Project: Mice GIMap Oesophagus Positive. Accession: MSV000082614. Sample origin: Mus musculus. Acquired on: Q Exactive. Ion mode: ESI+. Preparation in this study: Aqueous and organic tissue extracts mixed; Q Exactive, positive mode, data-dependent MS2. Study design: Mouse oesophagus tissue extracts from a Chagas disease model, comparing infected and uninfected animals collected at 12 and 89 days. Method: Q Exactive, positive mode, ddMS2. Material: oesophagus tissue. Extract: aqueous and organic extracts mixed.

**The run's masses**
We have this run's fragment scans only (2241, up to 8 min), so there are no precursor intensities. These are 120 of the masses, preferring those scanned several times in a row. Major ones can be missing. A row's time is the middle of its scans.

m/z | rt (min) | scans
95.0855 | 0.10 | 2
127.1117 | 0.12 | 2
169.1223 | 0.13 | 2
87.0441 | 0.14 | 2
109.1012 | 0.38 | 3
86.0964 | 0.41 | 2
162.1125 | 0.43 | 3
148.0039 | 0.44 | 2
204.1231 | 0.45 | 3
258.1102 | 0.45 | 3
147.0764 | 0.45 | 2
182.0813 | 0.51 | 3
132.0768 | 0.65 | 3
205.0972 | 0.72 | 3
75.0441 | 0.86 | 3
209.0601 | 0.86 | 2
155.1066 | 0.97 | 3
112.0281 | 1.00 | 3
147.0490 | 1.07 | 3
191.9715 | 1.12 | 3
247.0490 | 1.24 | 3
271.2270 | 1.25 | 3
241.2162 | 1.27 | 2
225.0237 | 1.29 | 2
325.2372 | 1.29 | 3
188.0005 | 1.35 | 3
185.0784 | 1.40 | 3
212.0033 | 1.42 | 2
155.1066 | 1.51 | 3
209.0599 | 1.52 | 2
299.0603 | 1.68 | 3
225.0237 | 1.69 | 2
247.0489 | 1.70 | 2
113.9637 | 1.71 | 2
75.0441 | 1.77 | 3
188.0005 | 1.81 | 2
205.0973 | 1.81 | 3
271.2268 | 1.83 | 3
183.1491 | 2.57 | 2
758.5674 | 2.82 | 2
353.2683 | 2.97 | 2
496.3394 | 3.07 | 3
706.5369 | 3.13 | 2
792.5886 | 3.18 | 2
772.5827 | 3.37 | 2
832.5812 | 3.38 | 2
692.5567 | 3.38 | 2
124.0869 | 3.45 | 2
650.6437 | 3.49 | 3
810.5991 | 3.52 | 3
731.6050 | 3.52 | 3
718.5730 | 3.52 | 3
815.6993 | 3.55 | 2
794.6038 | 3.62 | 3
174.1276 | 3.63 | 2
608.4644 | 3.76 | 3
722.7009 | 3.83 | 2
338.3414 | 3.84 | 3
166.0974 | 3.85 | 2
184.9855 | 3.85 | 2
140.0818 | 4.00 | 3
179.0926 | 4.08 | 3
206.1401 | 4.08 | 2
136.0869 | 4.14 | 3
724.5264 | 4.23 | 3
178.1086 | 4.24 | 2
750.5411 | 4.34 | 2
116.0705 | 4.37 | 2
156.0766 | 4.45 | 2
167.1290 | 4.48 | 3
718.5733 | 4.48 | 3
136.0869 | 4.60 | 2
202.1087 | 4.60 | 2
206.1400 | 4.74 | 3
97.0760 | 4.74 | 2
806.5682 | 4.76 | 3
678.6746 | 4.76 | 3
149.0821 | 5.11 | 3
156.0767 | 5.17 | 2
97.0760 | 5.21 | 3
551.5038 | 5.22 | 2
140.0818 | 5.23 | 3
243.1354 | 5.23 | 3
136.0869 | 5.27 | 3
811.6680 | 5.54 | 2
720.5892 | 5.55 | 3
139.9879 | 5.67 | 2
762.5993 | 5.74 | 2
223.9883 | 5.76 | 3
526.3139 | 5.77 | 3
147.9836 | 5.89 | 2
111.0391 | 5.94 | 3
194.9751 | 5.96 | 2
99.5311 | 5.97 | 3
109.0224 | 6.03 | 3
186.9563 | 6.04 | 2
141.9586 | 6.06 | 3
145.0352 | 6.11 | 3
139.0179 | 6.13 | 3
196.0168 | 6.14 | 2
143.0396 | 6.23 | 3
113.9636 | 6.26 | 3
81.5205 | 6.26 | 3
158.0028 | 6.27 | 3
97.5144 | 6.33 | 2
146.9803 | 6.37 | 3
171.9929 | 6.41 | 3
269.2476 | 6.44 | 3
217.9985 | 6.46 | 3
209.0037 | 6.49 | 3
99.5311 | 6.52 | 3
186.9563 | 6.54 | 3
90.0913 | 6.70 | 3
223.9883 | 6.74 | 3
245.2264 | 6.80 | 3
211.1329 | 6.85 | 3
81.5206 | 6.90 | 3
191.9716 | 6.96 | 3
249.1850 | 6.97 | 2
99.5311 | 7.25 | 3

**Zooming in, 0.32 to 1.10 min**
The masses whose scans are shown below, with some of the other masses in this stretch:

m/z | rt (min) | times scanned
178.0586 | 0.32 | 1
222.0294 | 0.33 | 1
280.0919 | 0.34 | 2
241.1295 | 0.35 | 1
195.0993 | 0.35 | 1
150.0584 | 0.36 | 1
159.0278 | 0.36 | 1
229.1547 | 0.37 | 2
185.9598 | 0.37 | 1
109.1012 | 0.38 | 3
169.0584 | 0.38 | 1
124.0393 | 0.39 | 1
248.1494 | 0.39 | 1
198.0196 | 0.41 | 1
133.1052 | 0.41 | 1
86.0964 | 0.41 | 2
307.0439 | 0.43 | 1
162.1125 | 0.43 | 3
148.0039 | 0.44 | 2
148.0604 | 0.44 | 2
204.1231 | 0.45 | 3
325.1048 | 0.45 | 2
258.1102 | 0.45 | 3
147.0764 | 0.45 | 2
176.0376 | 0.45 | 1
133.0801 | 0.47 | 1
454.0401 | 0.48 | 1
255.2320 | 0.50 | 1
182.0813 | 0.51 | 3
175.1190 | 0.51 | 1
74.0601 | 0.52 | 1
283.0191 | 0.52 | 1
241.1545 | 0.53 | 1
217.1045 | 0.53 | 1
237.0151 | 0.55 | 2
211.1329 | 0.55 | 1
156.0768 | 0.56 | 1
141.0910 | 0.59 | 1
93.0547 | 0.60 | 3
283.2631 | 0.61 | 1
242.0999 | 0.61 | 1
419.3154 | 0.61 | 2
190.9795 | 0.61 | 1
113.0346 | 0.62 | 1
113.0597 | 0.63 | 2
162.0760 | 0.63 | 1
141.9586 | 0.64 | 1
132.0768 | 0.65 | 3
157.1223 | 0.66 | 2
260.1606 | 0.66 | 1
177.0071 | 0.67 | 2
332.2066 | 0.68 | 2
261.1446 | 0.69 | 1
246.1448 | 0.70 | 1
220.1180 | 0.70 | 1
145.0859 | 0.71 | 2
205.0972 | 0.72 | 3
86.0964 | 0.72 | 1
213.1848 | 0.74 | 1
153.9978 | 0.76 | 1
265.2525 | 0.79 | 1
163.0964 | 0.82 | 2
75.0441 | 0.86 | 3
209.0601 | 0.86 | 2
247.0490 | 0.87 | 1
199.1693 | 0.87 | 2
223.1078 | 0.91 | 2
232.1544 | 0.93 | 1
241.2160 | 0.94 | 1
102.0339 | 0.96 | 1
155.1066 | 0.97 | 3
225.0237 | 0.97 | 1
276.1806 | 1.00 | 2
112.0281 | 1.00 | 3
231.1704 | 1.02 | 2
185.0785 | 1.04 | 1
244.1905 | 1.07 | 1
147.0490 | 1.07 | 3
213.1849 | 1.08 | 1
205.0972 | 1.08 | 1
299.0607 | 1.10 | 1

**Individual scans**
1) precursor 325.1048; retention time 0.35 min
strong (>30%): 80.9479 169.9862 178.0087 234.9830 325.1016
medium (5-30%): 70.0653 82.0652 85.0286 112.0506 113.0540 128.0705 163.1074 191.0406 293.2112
Low-mass fragments fit 163.1074 C6H15N2O3+, 128.0705 C6H10NO2+, 112.0506 C4H6N3O+, 85.0286 C4H5O2+, 82.0652 C5H8N+, 70.0653 C4H8N+.

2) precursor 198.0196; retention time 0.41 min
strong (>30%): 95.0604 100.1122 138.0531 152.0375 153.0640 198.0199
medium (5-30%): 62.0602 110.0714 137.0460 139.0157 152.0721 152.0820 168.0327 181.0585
Composition C6H9NNaO3S+; not identified further. This ion alone may not settle the call.

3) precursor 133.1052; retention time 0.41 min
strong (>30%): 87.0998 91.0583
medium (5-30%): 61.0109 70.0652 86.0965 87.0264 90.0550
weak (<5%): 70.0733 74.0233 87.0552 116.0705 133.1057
Composition C6H14NO2+; not identified further. What was isolated is the M+1 isotope of that ion.

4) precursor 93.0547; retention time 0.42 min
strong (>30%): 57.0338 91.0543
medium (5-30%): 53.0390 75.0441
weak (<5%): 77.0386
[M+H]+ of C3H8O3, probably Glycerol, OCC(O)CO. Class: Organooxygen compounds.
Structure candidates for C3H8O3 [M+H]+, most likely first:
- Glycerol, OCC(O)CO 0.70
- something else 0.30
Peak assignments:
- m/z 57.0338 C3H5O+ loss of 2 H2O
- m/z 75.0441 C3H7O2+ loss of H2O

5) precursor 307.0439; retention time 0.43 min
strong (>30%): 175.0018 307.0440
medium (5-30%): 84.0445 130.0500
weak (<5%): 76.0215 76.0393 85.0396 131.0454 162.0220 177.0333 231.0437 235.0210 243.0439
Mass differences fit C5H8O4 to 175.0018. Low-mass fragments fit 130.0500 C5H8NO3+, 84.0445 C4H6NO+, 76.0393 C2H6NO2+. Tentative formulas, best first: C8H12N4O7P+ 0.22.

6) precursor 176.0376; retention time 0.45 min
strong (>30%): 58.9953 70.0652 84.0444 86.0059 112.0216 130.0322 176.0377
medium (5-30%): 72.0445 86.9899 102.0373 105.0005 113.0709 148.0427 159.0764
Composition C6H10NO3S+; not identified further. Class: Carboxylic acids and derivatives.
Structure candidates, most likely first:
- 2-acetyl-1,3-thiazolidine-4-carboxylic acid, CC(=O)C1NC(C(=O)O)CS1 as [M+H]+ 0.13
- Lactoylcysteine, CC(O)C(=O)NC(CS)C(=O)O as [M+H-H2O]+ 0.03
- something else 0.84
Peak assignments:
- m/z 58.9953 C2H3S+
- m/z 70.0652 C4H8N+
- m/z 72.0445 C3H6NO+
- m/z 84.0444 C4H6NO+ loss of C2H4O2S
- m/z 86.0059 C3H4NS+ loss of C3H6O3
- m/z 86.9899 C3H3OS+ loss of C3H7NO2
- m/z 102.0373 C4H8NS+ loss of C2H2O3
- m/z 105.0005 C3H5O2S+ loss of C3H5NO
- m/z 112.0216 C5H6NS+ loss of CH2O2 + H2O
- m/z 130.0322 C5H8NOS+ loss of CH2O2
- m/z 148.0427 C5H10NO2S+ loss of CO
- m/z 176.0377 precursor

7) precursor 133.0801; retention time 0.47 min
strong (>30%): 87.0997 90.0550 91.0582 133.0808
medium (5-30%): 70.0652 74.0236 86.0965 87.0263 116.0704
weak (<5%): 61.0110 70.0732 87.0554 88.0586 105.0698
Composition C4H10N3O2+; not identified further. What was isolated is the M+1 isotope of that ion.

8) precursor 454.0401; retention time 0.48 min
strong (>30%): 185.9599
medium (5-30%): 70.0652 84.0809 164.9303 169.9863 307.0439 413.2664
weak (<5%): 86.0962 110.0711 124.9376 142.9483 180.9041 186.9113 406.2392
Low-mass fragments fit 84.0809 C5H10N+, 70.0652 C4H8N+.

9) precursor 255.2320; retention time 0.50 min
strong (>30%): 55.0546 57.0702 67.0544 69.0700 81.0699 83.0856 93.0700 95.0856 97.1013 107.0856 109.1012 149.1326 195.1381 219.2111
Composition C16H31O2+; not identified further. Class: Fatty Acyls.
Peak assignments:
- m/z 55.0546 C4H7+
- m/z 57.0702 C4H9+
- m/z 67.0544 C5H7+
- m/z 69.0700 C5H9+
- m/z 81.0699 C6H9+
- m/z 83.0856 C6H11+
- m/z 93.0700 C7H9+
- m/z 95.0856 C7H11+
- m/z 97.1013 C7H13+
- m/z 107.0856 C8H11+
- m/z 109.1012 C8H13+
- m/z 219.2111 C16H27+ loss of 2 H2O

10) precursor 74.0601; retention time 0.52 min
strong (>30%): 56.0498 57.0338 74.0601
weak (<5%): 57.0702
C3H8NO+; most likely C3H7NO as [M+H]+. No structure assigned.
Structure candidates for C3H7NO [M+H]+, most likely first:
- Aminoacetone, CC(=O)CN 0.32
- something else 0.68
Peak assignments:
- m/z 56.0498 C3H6N+ loss of H2O
- m/z 57.0338 C3H5O+ loss of NH3
- m/z 74.0601 precursor

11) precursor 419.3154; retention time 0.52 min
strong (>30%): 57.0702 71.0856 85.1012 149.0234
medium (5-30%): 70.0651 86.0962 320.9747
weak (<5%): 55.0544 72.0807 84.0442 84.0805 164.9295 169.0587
Low-mass fragments fit 86.0962 C5H12N+, 85.1012 C6H13+, 71.0856 C5H11+, 70.0651 C4H8N+, 57.0702 C4H9+.

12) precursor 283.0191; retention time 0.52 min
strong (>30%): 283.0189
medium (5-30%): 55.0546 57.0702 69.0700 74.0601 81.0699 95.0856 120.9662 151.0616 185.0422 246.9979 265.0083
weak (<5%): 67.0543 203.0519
C6H13NaO9P+; most likely C6H13O9P as [M+Na]+. No structure assigned.
Peak assignments:
- m/z 55.0546 C4H7+
- m/z 57.0702 C4H9+
- m/z 67.0543 C5H7+
- m/z 69.0700 C5H9+
- m/z 185.0422 C6H10NaO5+ loss of H3PO4
- m/z 203.0519 C6H12NaO6+ loss of HPO3
- m/z 265.0083 C6H11NaO8P+ loss of H2O
- m/z 283.0189 precursor

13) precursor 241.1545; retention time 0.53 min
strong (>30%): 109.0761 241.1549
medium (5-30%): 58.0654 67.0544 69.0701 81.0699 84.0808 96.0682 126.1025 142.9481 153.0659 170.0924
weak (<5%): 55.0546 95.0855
Best ion formula, uncertain: C12H21N2O3+. This scan alone may not settle the call.
Structure candidates for C12H17NO3 [M+NH4]+, most likely first:
- Ethamivan, CCN(CC)C(=O)c1ccc(O)c(OC)c1 0.27
- something else 0.73
Peak assignments:
- m/z 55.0546 C4H7+
- m/z 58.0654 C3H8N+
- m/z 67.0544 C5H7+
- m/z 69.0701 C5H9+
- m/z 81.0699 C6H9+
- m/z 84.0808 C5H10N+
- m/z 95.0855 C7H11+
- m/z 109.0761 C6H9N2+
- m/z 153.0659 C7H9N2O2+ loss of C5H12O
- m/z 241.1549 precursor

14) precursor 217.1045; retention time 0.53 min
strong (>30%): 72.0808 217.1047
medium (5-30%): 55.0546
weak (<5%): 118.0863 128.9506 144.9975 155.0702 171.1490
Best ion formula, uncertain: C8H18NaO5+. This scan alone may not settle the call. Some main peaks are unassigned, so the spectrum may be mixed.

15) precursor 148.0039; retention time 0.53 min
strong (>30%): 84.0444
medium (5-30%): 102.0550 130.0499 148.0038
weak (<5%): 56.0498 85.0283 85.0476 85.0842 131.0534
Composition C2H7NNaO3S+; not identified further. This ion alone may not settle the call. Some main peaks are unassigned, so the spectrum may be mixed.

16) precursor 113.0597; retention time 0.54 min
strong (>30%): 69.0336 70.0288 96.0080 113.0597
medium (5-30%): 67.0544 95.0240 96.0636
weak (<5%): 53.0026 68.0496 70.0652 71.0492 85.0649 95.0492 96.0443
Composition C6H9O2+; not identified further.

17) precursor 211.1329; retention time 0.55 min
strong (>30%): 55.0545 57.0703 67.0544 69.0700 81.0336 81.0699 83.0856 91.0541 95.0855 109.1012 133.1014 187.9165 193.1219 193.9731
Mass differences fit H2O to 193.1219. Low-mass fragments fit 133.1014 C10H13+, 109.1012 C8H13+, 95.0855 C7H11+, 91.0541 C7H7+, 83.0856 C6H11+, 81.0699 C6H9+, 81.0336 C5H5O+, 69.0700 C5H9+, 67.0544 C5H7+, 57.0703 C4H9+, 55.0545 C4H7+.

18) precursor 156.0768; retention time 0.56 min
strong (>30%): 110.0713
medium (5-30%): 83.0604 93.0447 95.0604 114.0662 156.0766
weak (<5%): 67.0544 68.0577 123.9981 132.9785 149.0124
Putatively histidine (C6H9N3O2, [M+H]+): NC(Cc1cnc[nH]1)C(=O)O. Belongs to Organic acids and derivatives > Carboxylic acids and derivatives.
Peak assignments:
- m/z 83.0604 C4H7N2+ from *Cc1cnc[nH]1
- m/z 93.0447 C5H5N2+ loss of CH5NO2
- m/z 95.0604 C5H7N2+ loss of CH3NO2
- m/z 110.0713 C5H8N3+ histidine immonium
- m/z 156.0766 precursor

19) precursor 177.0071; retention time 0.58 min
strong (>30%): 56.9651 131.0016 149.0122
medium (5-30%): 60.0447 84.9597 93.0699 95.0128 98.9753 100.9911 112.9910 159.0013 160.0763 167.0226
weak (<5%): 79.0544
Likely calcium adduct ion: CaC4H9O5+.

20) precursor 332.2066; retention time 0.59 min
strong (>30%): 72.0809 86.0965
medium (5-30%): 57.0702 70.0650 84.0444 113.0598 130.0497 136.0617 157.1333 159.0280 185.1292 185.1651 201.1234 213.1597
Best ion formula, uncertain: C16H30NO6+. This scan alone may not settle the call.
Peak assignments:
- m/z 57.0702 C4H9+
- m/z 70.0650 C4H8N+
- m/z 72.0809 C4H10N+
- m/z 84.0444 C4H6NO+
- m/z 86.0965 C5H12N+
- m/z 113.0598 C6H9O2+
- m/z 130.0497 C5H8NO3+
- m/z 159.0280 C6H7O5+

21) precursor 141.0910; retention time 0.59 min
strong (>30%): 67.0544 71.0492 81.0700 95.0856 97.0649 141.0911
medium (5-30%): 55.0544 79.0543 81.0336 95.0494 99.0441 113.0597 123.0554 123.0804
Mass differences fit H2O to 123.0804, CH2O2 to 95.0856, C2H6O to 95.0494, C2H4O2 to 81.0700. Low-mass fragments fit 123.0804 C8H11O+, 113.0597 C6H9O2+, 99.0441 C5H7O2+, 97.0649 C6H9O+, 95.0856 C7H11+, 95.0494 C6H7O+, 81.0700 C6H9+, 81.0336 C5H5O+, 79.0543 C6H7+, 71.0492 C4H7O+, 67.0544 C5H7+, 55.0544 C4H7+.

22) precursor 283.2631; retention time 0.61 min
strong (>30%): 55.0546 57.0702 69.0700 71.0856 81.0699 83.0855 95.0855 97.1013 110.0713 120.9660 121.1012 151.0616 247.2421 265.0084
Mass differences fit 2 H2O to 247.2421. Low-mass fragments fit 97.1013 C7H13+, 95.0855 C7H11+, 83.0855 C6H11+, 81.0699 C6H9+, 71.0856 C5H11+, 69.0700 C5H9+, 57.0702 C4H9+, 55.0546 C4H7+.

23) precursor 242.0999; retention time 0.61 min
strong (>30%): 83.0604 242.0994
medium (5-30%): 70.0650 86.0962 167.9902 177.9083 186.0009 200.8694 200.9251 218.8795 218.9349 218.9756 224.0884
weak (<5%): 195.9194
Composition C9H17NNaO5+; not identified further.

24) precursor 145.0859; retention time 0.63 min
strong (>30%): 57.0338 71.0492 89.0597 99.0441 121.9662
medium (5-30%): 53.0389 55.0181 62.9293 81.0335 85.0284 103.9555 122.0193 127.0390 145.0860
Composition C7H13O3+; not identified further.
Structure candidates, most likely first:
- 1-butyrylglycerol, CCCC(=O)OCC(O)CO as [M+H-H2O]+ 0.21
- 3-oxopropyl butanoate, CCCC(=O)OCCC=O as [M+H]+ 0.03
- something else 0.76
Peak assignments:
- m/z 53.0389 C4H5+ loss of C3H8O3
- m/z 55.0181 C3H3O+ loss of C4H10O2
- m/z 57.0338 C3H5O+ loss of C4H8O2
- m/z 71.0492 C4H7O+ loss of C3H6O2
- m/z 81.0335 C5H5O+
- m/z 85.0284 C4H5O2+ loss of C3H8O
- m/z 89.0597 C4H9O2+ loss of C3H4O
- m/z 99.0441 C5H7O2+ loss of C2H6O
- m/z 145.0860 precursor

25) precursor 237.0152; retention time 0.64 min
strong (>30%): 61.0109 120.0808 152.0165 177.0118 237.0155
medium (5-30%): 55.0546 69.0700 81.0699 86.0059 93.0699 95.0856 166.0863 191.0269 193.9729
C10H9N2OS2+; most likely C10H8N2OS2 as [M+H]+. No structure assigned. Class: Benzothiazoles.
Structure candidates for C10H8N2OS2 [M+H]+, most likely first:
- 2-(4,5-dihydro-1,3-thiazol-2-yl)-1,3-benzothiazol-6-ol, Oc1ccc2nc(C3=NCCS3)sc2c1 0.52
- 2-(4,5-dihydro-1,3-thiazol-2-yl)-1,2-benzothiazol-3-one, O=c1c2ccccc2sn1C1=NCCS1 0.04
- 2-(4,5-dihydro-1,3-thiazol-2-yl)-1,3-benzothiazol-4-ol, Oc1cccc2sc(C3=NCCS3)nc12 0.04
- something else 0.40
Peak assignments:
- m/z 61.0109 C2H5S+
- m/z 86.0059 C3H4NS+
- m/z 152.0165 C7H6NOS+ loss of C3H3NS
- m/z 177.0118 C8H5N2OS+ loss of C2H4S
- m/z 191.0269 C9H7N2OS+ loss of CH2S
- m/z 237.0155 precursor

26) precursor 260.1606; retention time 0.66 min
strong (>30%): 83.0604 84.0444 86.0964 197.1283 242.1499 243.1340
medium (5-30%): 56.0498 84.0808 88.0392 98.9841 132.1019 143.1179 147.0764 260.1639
C11H22N3O4+; most likely C11H21N3O4 as [M+H]+. No structure assigned. Class: Carboxylic acids and derivatives.
Structure candidates for C11H21N3O4 [M+H]+, most likely first:
- Gln-Ile, CCC(C)C(NC(=O)C(N)CCC(N)=O)C(=O)O 0.13
- Gln-Leu, CC(C)CC(NC(=O)C(N)CCC(N)=O)C(=O)O 0.04
- something else 0.83
Peak assignments:
- m/z 56.0498 C3H6N+
- m/z 83.0604 C4H7N2+
- m/z 84.0444 C4H6NO+
- m/z 84.0808 C5H10N+
- m/z 86.0964 C5H12N+
- m/z 88.0392 C3H6NO2+
- m/z 132.1019 C6H14NO2+
- m/z 143.1179 C7H15N2O+
- m/z 147.0764 C5H11N2O3+
- m/z 197.1283 C10H17N2O2+ loss of CH5NO2
- m/z 242.1499 C11H20N3O3+ loss of H2O
- m/z 243.1340 C11H19N2O4+ loss of NH3

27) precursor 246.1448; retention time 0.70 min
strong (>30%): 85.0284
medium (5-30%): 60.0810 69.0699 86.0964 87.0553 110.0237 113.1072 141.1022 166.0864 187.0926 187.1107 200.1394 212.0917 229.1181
C10H20N3O4+; most likely C10H19N3O4 as [M+H]+. No structure assigned. Class: Carboxylic acids and derivatives.
Structure candidates for C10H19N3O4 [M+H]+, most likely first:
- Asparaginyl-Isoleucine, CCC(C)C(NC(=O)C(N)CC(N)=O)C(=O)O 0.18
- Asn-Leu, CC(C)CC(NC(=O)C(N)CC(N)=O)C(=O)O 0.04
- something else 0.78
Peak assignments:
- m/z 60.0810 C3H10N+
- m/z 69.0699 C5H9+
- m/z 85.0284 C4H5O2+
- m/z 86.0964 C5H12N+
- m/z 87.0553 C3H7N2O+
- m/z 110.0237 C5H4NO2+
- m/z 113.1072 C6H13N2+
- m/z 141.1022 C7H13N2O+
- m/z 166.0864 C9H12NO2+
- m/z 200.1394 C9H18N3O2+ loss of CH2O2
- m/z 229.1181 C10H17N2O4+ loss of NH3

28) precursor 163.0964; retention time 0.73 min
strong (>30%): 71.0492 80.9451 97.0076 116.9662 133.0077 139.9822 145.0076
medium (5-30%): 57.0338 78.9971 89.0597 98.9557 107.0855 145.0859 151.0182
Composition C7H15O4+; not identified further. Some main peaks are unassigned, so the spectrum may be mixed.

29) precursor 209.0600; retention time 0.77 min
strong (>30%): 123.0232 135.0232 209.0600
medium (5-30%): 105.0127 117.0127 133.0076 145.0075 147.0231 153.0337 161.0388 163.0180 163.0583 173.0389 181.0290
The ion is best explained as C14H9O2+.

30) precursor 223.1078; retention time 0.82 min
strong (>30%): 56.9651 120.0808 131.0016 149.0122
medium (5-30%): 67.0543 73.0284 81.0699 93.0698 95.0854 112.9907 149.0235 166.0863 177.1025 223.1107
C11H15N2O3+; most likely C11H14N2O3 as [M+H]+. No structure assigned. Class: Carboxylic acids and derivatives.
Structure candidates for C11H14N2O3 [M+H]+, most likely first:
- Glycyl-phenylalanine, NCC(=O)NC(Cc1ccccc1)C(=O)O 0.38
- 2-(methylcarbamoylamino)-3-phenylpropanoic acid, CNC(=O)NC(Cc1ccccc1)C(=O)O 0.04
- something else 0.58
Peak assignments:
- m/z 67.0543 C5H7+
- m/z 73.0284 C3H5O2+
- m/z 81.0699 C6H9+
- m/z 93.0698 C7H9+
- m/z 95.0854 C7H11+
- m/z 120.0808 C8H10N+
- m/z 149.0235 C8H5O3+ loss of C3H10N2
- m/z 166.0863 C9H12NO2+ loss of C2H3NO
- m/z 177.1025 C10H13N2O+ loss of CH2O2

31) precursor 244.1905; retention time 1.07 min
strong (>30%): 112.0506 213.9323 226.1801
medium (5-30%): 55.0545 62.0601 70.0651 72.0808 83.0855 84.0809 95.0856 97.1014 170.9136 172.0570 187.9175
C13H26NO3+; most likely C13H25NO3 as [M+H]+. No structure assigned.
Peak assignments:
- m/z 55.0545 C4H7+
- m/z 62.0601 C2H8NO+
- m/z 70.0651 C4H8N+
- m/z 72.0808 C4H10N+
- m/z 83.0855 C6H11+
- m/z 84.0809 C5H10N+
- m/z 95.0856 C7H11+
- m/z 97.1014 C7H13+
- m/z 226.1801 C13H24NO2+ loss of H2O

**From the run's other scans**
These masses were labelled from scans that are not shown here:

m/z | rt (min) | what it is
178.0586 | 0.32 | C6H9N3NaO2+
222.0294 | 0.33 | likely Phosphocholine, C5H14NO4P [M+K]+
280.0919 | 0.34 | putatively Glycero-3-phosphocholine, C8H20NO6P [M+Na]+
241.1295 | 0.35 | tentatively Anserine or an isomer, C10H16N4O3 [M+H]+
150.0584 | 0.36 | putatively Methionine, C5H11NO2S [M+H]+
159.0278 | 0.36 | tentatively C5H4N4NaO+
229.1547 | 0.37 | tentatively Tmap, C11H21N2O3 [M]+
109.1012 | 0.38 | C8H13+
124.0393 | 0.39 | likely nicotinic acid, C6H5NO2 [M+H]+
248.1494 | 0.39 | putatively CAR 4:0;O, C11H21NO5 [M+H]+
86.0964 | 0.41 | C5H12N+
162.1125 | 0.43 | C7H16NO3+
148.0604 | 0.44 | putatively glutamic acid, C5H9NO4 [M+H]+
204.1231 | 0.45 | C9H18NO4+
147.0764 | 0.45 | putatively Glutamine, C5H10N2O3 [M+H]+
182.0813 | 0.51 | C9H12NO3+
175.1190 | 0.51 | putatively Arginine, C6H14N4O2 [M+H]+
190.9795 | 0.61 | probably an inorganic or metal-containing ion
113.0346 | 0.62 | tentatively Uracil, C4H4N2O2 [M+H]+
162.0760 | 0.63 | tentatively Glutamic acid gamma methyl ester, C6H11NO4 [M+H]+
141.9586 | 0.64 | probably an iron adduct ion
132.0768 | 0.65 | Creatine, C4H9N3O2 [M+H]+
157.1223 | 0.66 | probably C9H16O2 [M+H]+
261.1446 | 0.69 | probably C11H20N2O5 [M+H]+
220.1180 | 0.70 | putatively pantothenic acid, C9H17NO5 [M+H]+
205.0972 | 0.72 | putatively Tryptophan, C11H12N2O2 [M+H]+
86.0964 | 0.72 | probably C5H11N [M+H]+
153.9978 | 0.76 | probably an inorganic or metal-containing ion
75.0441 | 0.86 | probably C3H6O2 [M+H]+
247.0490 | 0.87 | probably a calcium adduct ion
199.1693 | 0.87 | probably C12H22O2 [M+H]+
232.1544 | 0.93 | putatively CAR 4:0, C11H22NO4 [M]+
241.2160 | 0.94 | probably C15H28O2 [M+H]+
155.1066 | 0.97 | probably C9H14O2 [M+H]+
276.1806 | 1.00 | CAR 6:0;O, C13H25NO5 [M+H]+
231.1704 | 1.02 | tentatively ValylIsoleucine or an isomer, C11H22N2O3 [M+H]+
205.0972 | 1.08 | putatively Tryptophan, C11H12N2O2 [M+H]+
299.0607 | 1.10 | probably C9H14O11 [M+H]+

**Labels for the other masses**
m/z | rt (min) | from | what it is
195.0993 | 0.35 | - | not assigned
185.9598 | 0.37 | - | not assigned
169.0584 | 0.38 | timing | probably [M+Na]+ of the molecule that gives 147.0764 (putatively Glutamine)
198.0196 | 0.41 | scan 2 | probably C6H9NNaO3S+
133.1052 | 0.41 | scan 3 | perhaps an isotope peak of C6H14NO2+
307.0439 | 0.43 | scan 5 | not assigned
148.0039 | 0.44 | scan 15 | probably C2H7NNaO3S+ (the spectrum may be mixed)
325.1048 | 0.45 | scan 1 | not assigned
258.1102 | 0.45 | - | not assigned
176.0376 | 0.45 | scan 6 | C6H10NO3S+
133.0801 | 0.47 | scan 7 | perhaps an isotope peak of C4H10N3O2+
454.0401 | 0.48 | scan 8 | not assigned
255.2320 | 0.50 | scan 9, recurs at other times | C16H31O2+ (perhaps background, or a peak's tail)
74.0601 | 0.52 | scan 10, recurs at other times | probably C3H7NO [M+H]+ (perhaps background, or a peak's tail)
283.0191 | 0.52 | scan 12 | probably C6H13O9P [M+Na]+
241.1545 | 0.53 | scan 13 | tentatively C12H21N2O3+
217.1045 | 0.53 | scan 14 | tentatively C8H18NaO5+ (the spectrum may be mixed)
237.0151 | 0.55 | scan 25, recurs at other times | probably C10H8N2OS2 [M+H]+ (perhaps background, or a peak's tail)
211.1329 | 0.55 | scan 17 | not assigned
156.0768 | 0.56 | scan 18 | putatively histidine, C6H9N3O2 [M+H]+
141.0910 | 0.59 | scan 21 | not assigned
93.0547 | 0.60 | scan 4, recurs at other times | likely Glycerol, C3H8O3 [M+H]+ (perhaps background, or a peak's tail)
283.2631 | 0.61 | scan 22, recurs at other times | not assigned (perhaps background, or a peak's tail)
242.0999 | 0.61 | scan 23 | probably C9H17NNaO5+
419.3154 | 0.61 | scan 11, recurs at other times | not assigned (perhaps background, or a peak's tail)
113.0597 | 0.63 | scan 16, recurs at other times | probably C6H9O2+ (perhaps background, or a peak's tail)
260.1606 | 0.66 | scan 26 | probably C11H21N3O4 [M+H]+
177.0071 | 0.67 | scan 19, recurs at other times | probably a calcium adduct ion (perhaps background, or a peak's tail)
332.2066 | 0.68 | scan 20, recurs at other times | tentatively C16H30NO6+ (perhaps background, or a peak's tail)
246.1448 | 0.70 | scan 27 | probably C10H19N3O4 [M+H]+
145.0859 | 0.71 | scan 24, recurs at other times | C7H13O3+ (perhaps background, or a peak's tail)
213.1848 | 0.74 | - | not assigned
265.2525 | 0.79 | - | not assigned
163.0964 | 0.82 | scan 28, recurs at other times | probably C7H15O4+ (the spectrum may be mixed) (perhaps background, or a peak's tail)
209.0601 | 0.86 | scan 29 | C14H9O2+
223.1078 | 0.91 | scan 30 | probably C11H14N2O3 [M+H]+
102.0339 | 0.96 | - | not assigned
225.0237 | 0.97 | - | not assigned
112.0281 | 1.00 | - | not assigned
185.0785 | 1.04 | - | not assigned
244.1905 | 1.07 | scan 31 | probably C13H25NO3 [M+H]+
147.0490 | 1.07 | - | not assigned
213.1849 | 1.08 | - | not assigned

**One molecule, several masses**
- At 0.45 min, 2 masses probably come from one molecule, putatively Glutamine (C5H10N2O3): 147.0764 [M+H]+ and 169.0584 [M+Na]+.